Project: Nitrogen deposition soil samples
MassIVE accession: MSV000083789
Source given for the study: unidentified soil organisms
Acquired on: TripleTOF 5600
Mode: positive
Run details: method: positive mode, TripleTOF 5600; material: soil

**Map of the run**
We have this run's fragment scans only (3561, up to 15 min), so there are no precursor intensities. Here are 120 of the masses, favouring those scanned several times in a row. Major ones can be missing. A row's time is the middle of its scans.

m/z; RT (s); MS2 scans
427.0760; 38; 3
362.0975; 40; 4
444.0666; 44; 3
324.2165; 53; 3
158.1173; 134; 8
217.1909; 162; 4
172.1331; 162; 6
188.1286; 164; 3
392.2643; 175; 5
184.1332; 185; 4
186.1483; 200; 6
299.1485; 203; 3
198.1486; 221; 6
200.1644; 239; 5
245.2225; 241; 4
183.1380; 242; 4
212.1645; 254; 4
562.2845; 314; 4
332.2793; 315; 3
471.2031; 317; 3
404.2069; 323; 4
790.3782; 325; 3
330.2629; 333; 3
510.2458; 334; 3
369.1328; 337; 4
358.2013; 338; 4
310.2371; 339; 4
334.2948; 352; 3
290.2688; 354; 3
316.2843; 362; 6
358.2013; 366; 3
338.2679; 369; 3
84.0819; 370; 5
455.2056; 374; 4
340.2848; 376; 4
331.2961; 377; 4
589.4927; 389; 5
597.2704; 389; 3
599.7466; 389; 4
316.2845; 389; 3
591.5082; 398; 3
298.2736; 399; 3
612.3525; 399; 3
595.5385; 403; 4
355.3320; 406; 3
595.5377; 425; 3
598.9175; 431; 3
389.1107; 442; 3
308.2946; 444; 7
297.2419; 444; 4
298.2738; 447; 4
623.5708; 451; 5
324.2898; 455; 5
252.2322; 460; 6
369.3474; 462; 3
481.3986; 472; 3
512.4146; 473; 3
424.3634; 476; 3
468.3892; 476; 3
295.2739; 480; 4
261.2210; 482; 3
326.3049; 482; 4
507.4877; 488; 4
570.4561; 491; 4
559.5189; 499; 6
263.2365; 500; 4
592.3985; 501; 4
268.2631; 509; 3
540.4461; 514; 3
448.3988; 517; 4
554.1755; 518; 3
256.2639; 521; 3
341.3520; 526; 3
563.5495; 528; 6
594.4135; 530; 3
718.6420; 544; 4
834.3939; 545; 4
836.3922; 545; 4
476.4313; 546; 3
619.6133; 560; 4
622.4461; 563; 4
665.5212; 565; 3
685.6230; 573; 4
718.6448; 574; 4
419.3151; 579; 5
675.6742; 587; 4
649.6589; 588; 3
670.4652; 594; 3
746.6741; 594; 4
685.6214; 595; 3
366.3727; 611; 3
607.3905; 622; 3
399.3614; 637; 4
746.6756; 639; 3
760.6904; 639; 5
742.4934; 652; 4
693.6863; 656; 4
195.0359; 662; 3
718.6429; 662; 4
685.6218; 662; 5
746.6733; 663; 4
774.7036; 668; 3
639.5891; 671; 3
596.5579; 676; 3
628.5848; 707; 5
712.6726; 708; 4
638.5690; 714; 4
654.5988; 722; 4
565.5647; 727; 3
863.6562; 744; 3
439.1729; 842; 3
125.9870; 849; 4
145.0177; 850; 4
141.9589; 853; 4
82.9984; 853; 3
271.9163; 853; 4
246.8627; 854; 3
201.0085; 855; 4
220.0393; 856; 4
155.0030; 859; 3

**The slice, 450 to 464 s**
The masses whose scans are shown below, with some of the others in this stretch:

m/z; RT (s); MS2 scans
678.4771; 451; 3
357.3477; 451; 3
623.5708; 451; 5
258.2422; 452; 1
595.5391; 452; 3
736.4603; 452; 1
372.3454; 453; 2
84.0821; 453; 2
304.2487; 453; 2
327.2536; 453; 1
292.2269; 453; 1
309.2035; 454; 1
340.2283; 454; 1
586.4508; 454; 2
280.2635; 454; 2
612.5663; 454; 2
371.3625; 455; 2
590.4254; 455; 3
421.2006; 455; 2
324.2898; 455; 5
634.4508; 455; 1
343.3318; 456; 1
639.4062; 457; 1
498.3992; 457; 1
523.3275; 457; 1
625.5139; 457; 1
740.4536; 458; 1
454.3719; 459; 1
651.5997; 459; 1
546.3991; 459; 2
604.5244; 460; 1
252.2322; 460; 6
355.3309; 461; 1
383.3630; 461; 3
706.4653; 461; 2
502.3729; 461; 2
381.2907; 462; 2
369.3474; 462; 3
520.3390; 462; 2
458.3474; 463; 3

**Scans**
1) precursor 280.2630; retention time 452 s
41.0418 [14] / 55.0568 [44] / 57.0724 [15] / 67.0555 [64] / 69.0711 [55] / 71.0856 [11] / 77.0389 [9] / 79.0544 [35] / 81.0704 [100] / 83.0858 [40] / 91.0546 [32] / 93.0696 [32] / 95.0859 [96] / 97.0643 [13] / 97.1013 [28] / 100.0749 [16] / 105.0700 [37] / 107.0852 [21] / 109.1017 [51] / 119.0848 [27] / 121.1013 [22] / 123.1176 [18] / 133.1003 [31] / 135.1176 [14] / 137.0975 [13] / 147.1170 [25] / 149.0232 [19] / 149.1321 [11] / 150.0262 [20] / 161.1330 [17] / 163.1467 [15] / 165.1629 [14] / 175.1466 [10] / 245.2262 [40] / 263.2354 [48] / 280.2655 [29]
The ion is C18H34NO+. Estimated probability 1.00.

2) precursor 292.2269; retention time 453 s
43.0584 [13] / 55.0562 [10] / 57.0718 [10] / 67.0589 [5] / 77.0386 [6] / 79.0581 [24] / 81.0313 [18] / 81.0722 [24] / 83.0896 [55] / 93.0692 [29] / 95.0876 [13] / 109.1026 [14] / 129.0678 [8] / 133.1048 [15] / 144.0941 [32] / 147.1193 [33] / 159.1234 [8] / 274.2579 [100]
Ion formula probably C18H30NO2+. Much of the strong signal is not assigned to this ion.

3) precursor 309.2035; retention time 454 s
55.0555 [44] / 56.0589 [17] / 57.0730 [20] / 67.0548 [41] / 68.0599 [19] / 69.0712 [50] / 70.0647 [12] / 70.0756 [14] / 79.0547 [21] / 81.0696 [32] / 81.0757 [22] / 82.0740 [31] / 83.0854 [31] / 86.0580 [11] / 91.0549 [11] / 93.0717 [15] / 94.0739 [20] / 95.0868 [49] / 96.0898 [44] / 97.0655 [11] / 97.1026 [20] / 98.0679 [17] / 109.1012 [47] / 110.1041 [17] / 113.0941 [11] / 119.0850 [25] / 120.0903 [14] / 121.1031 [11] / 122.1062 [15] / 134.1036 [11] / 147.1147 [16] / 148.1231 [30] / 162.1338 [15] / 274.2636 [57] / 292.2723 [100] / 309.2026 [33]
Small ions: 95.0868 C7H11+, 83.0854 C6H11+, 69.0712 C5H9+, 67.0548 C5H7+, 55.0555 C4H7+.

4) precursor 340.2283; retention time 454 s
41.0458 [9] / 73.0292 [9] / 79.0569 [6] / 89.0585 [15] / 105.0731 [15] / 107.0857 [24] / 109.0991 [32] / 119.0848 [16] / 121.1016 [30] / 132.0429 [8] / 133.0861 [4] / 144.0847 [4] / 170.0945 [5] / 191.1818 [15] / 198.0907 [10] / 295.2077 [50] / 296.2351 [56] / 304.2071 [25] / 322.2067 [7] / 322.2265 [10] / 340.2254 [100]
Precursor loses 2 H2O to 304.2071, CH3NO to 295.2077. Small ions: 121.1016 C9H13+, 89.0585 C4H9O2+, 73.0292 C3H5O2+.

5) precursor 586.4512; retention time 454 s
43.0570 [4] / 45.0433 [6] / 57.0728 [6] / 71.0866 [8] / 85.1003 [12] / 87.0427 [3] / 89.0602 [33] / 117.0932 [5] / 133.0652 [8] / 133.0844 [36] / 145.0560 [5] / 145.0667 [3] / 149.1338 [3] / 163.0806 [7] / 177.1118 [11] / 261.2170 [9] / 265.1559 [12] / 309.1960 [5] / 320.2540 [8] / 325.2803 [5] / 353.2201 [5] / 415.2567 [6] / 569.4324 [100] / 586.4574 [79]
Likely formula C29H60O10 ([M+NH4]+, ion C29H64NO10+). Estimated probability 0.91. Class: Organooxygen compounds.
Chance of each structure for C29H60O10 [M+NH4]+: CCCCCCCCCCCOCCOCCOCCOCCOCCOCCOCCOCCOCCO, p=0.49 | not listed, p=0.51

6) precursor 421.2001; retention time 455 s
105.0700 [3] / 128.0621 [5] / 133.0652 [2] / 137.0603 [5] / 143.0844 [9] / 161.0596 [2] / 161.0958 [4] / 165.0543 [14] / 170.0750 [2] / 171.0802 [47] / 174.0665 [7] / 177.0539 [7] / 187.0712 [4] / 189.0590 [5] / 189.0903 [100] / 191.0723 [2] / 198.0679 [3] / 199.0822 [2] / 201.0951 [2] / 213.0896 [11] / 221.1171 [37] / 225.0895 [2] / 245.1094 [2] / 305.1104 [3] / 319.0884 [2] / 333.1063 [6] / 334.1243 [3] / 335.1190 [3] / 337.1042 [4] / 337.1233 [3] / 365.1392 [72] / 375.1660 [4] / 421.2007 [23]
Likely formula C26H28O5 ([M+H]+, ion C26H29O5+). Estimated probability 0.80.
Chance of each structure for C26H28O5 [M+H]+: Kanzonol F, COc1c(CC=C(C)C)c(O)cc2c1C1Oc3cc4c(cc3C1CO2)C=CC(C)(C)O4, p=0.07 | COc1c(CC=C(C)C)c(O)cc2c1C1Oc3c(ccc4c3C=CC(C)(C)O4)C1CO2, p=0.05 | COc1c2c(cc3c1C1Oc4cc5c(cc4C1CO3)C=CC(C)(C)O5)OC(C)(C)CC2 (in silico), p=0.04 | not listed, p=0.84

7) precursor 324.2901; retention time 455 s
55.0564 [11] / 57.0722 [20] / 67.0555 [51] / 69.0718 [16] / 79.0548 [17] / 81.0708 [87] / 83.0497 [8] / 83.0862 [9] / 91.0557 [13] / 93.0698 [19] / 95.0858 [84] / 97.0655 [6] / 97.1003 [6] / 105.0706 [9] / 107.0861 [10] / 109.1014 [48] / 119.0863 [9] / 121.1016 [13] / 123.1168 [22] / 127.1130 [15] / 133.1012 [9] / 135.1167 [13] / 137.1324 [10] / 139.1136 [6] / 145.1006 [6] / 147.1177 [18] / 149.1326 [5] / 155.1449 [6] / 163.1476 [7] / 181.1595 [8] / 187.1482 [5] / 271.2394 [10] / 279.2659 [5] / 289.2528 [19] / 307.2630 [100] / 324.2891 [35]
The ion is C20H38NO2+. Estimated probability 1.00.

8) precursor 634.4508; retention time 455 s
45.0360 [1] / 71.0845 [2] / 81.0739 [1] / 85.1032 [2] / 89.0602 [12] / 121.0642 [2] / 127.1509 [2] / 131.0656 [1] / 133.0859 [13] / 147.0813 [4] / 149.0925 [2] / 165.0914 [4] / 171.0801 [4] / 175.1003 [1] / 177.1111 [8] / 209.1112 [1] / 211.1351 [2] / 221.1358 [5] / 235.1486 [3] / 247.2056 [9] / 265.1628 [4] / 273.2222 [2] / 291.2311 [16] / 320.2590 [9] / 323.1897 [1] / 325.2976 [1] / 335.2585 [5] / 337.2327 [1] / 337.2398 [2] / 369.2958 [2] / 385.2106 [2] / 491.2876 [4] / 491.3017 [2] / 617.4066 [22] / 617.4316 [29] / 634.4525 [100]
The ion is C33H64NO10+. Estimated probability 1.00.

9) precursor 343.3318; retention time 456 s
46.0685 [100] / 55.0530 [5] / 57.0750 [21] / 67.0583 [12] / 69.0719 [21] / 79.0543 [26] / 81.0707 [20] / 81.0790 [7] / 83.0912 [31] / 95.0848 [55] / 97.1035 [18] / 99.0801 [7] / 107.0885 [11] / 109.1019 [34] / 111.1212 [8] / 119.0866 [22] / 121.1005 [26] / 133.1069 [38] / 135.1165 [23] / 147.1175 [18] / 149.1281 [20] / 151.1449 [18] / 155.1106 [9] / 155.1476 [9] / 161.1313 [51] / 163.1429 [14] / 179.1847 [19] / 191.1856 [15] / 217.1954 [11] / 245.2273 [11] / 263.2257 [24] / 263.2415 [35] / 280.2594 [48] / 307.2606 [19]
Small ions: 163.1429 C7H19N2O2+, 109.1019 C8H13+, 81.0707 C6H9+, 55.0530 C4H7+.

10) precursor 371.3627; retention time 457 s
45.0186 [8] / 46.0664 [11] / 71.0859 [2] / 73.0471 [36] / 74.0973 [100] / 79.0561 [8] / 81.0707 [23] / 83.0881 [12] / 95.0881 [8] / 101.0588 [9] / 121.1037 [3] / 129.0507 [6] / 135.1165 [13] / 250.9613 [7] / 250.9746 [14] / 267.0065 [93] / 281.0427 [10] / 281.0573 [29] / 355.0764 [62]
Reads as siloxane background ion. A better scan would help confirm this. Estimated probability 0.92.

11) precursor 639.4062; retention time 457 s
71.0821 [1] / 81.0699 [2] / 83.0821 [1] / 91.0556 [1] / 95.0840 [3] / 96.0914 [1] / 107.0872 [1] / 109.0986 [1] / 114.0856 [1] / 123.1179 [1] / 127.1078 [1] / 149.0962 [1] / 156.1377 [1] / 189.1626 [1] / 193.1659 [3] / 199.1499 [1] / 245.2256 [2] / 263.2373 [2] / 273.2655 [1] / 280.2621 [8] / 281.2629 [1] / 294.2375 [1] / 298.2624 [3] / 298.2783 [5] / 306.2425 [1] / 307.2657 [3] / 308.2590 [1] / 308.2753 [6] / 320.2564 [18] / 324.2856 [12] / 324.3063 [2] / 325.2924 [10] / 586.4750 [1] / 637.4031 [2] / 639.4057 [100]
[M+Na]+ of C33H60O10; best candidate, uncertain: Nonoxynol-9, CCCCCCCCCc1ccc(OCCOCCOCCOCCOCCOCCOCCOCCOCCO)cc1. This ion alone may not settle the call. Estimated probability 0.52.

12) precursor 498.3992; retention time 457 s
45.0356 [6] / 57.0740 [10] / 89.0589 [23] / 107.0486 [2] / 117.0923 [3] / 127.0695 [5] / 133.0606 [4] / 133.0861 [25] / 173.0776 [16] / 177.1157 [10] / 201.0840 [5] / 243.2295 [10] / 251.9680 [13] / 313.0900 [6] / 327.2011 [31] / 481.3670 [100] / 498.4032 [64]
The ion is C25H56NO8+. A better scan would help confirm this.

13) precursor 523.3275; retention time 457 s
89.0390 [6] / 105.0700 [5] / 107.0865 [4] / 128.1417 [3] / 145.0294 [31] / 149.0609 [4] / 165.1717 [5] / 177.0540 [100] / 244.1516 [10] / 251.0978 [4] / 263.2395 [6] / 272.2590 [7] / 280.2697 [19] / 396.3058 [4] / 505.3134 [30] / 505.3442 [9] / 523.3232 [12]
The ion is C29H47O8+. Estimated probability 0.97.
Chance of each structure for C29H46O8 [M+H]+: COc1cc(C=CC(=O)OCCCCCCCCCCCCCCCC(=O)OC(CO)CO)ccc1O, p=0.15 | COc1cc(C=CC(=O)OCCCCCCCCCCCCCCCC(=O)OCC(O)CO)ccc1O (in silico), p=0.06 | not listed, p=0.79

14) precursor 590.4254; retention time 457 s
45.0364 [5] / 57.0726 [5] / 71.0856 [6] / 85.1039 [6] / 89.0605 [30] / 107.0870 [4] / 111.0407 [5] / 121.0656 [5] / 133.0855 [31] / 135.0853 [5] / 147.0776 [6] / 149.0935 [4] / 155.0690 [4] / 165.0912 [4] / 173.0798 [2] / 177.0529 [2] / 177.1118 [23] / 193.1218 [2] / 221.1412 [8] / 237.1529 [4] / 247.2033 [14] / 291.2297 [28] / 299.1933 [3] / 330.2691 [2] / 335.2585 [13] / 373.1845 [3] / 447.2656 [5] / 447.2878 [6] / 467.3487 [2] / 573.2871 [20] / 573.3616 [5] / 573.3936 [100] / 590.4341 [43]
Likely formula C31H56O9 ([M+NH4]+, ion C31H60NO9+). Estimated probability 0.75.
Chance of each structure for C31H56O9 [M+NH4]+: CCCCCCC(C)(C)c1ccc(OCCOCCOCCOCCOCCOCCOCCOCCO)cc1, p=0.19 | CCCCCCCCCc1ccc(OCCOCCOCCOCCOCCOCCOCCOCCO)cc1, p=0.18 | not listed, p=0.63

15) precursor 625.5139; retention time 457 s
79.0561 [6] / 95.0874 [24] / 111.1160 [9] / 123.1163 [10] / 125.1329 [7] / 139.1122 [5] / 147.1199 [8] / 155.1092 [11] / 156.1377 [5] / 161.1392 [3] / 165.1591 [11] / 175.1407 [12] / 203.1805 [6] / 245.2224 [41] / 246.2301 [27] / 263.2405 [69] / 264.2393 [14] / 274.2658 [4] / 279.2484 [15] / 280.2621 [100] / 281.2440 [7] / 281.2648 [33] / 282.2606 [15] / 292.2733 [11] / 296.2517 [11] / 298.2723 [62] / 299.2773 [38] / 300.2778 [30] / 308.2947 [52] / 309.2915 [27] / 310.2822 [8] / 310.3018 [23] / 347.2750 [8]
Small ions: 125.1329 C9H17+, 111.1160 C8H15+.

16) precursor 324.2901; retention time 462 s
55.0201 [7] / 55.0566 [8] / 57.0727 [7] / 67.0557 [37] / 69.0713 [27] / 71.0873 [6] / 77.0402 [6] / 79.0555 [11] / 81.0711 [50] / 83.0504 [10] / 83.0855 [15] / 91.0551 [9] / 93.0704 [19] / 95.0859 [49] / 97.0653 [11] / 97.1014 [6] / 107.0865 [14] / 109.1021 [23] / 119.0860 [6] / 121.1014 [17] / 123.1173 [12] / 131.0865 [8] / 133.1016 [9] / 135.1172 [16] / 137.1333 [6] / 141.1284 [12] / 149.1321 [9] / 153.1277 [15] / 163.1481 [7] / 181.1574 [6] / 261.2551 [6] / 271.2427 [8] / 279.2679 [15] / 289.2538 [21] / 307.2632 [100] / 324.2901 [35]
The ion is C20H38NO2+. Estimated probability 1.00.

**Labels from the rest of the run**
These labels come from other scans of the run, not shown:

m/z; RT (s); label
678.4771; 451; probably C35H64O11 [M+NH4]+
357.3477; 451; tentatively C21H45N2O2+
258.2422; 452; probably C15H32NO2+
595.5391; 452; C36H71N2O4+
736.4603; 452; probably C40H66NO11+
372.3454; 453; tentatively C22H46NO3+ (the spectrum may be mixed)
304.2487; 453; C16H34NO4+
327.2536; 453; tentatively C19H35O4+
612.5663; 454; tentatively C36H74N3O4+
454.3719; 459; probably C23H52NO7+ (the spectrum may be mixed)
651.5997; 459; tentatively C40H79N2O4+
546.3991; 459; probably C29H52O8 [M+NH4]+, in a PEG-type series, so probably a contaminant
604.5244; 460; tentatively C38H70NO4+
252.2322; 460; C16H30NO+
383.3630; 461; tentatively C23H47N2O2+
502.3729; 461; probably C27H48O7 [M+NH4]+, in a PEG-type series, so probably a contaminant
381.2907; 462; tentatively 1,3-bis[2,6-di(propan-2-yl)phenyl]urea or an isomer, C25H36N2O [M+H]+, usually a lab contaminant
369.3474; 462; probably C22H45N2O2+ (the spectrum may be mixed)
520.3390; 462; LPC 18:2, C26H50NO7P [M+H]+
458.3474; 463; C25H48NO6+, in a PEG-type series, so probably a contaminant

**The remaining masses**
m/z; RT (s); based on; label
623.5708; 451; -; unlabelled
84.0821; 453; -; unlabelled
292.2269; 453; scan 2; tentatively C18H30NO2+ (the spectrum may be mixed)
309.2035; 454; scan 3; unlabelled
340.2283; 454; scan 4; unlabelled
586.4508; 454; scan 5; probably C29H60O10 [M+NH4]+
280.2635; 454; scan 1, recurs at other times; C18H34NO+ (perhaps background, or a peak's tail)
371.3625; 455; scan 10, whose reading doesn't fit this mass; unlabelled
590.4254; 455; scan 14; probably C31H56O9 [M+NH4]+, in a PEG-type series, so probably a contaminant
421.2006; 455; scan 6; probably C26H28O5 [M+H]+
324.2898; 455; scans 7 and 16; C20H38NO2+
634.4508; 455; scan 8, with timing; probably [M+NH4]+ of the molecule that gives 639.4062 (tentatively Nonoxynol-9), usually a lab contaminant
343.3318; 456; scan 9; unlabelled
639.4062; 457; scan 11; tentatively Nonoxynol-9, C33H60O10 [M+Na]+, usually a lab contaminant
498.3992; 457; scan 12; probably C25H56NO8+
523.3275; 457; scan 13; C29H47O8+
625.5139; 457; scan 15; unlabelled
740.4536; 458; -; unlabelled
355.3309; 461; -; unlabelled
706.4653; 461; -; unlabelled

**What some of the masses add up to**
- At 457 s, 2 masses probably come from one molecule, tentatively Nonoxynol-9 (C33H60O10), usually a lab contaminant: 639.4062 [M+Na]+ and 634.4508 [M+NH4]+.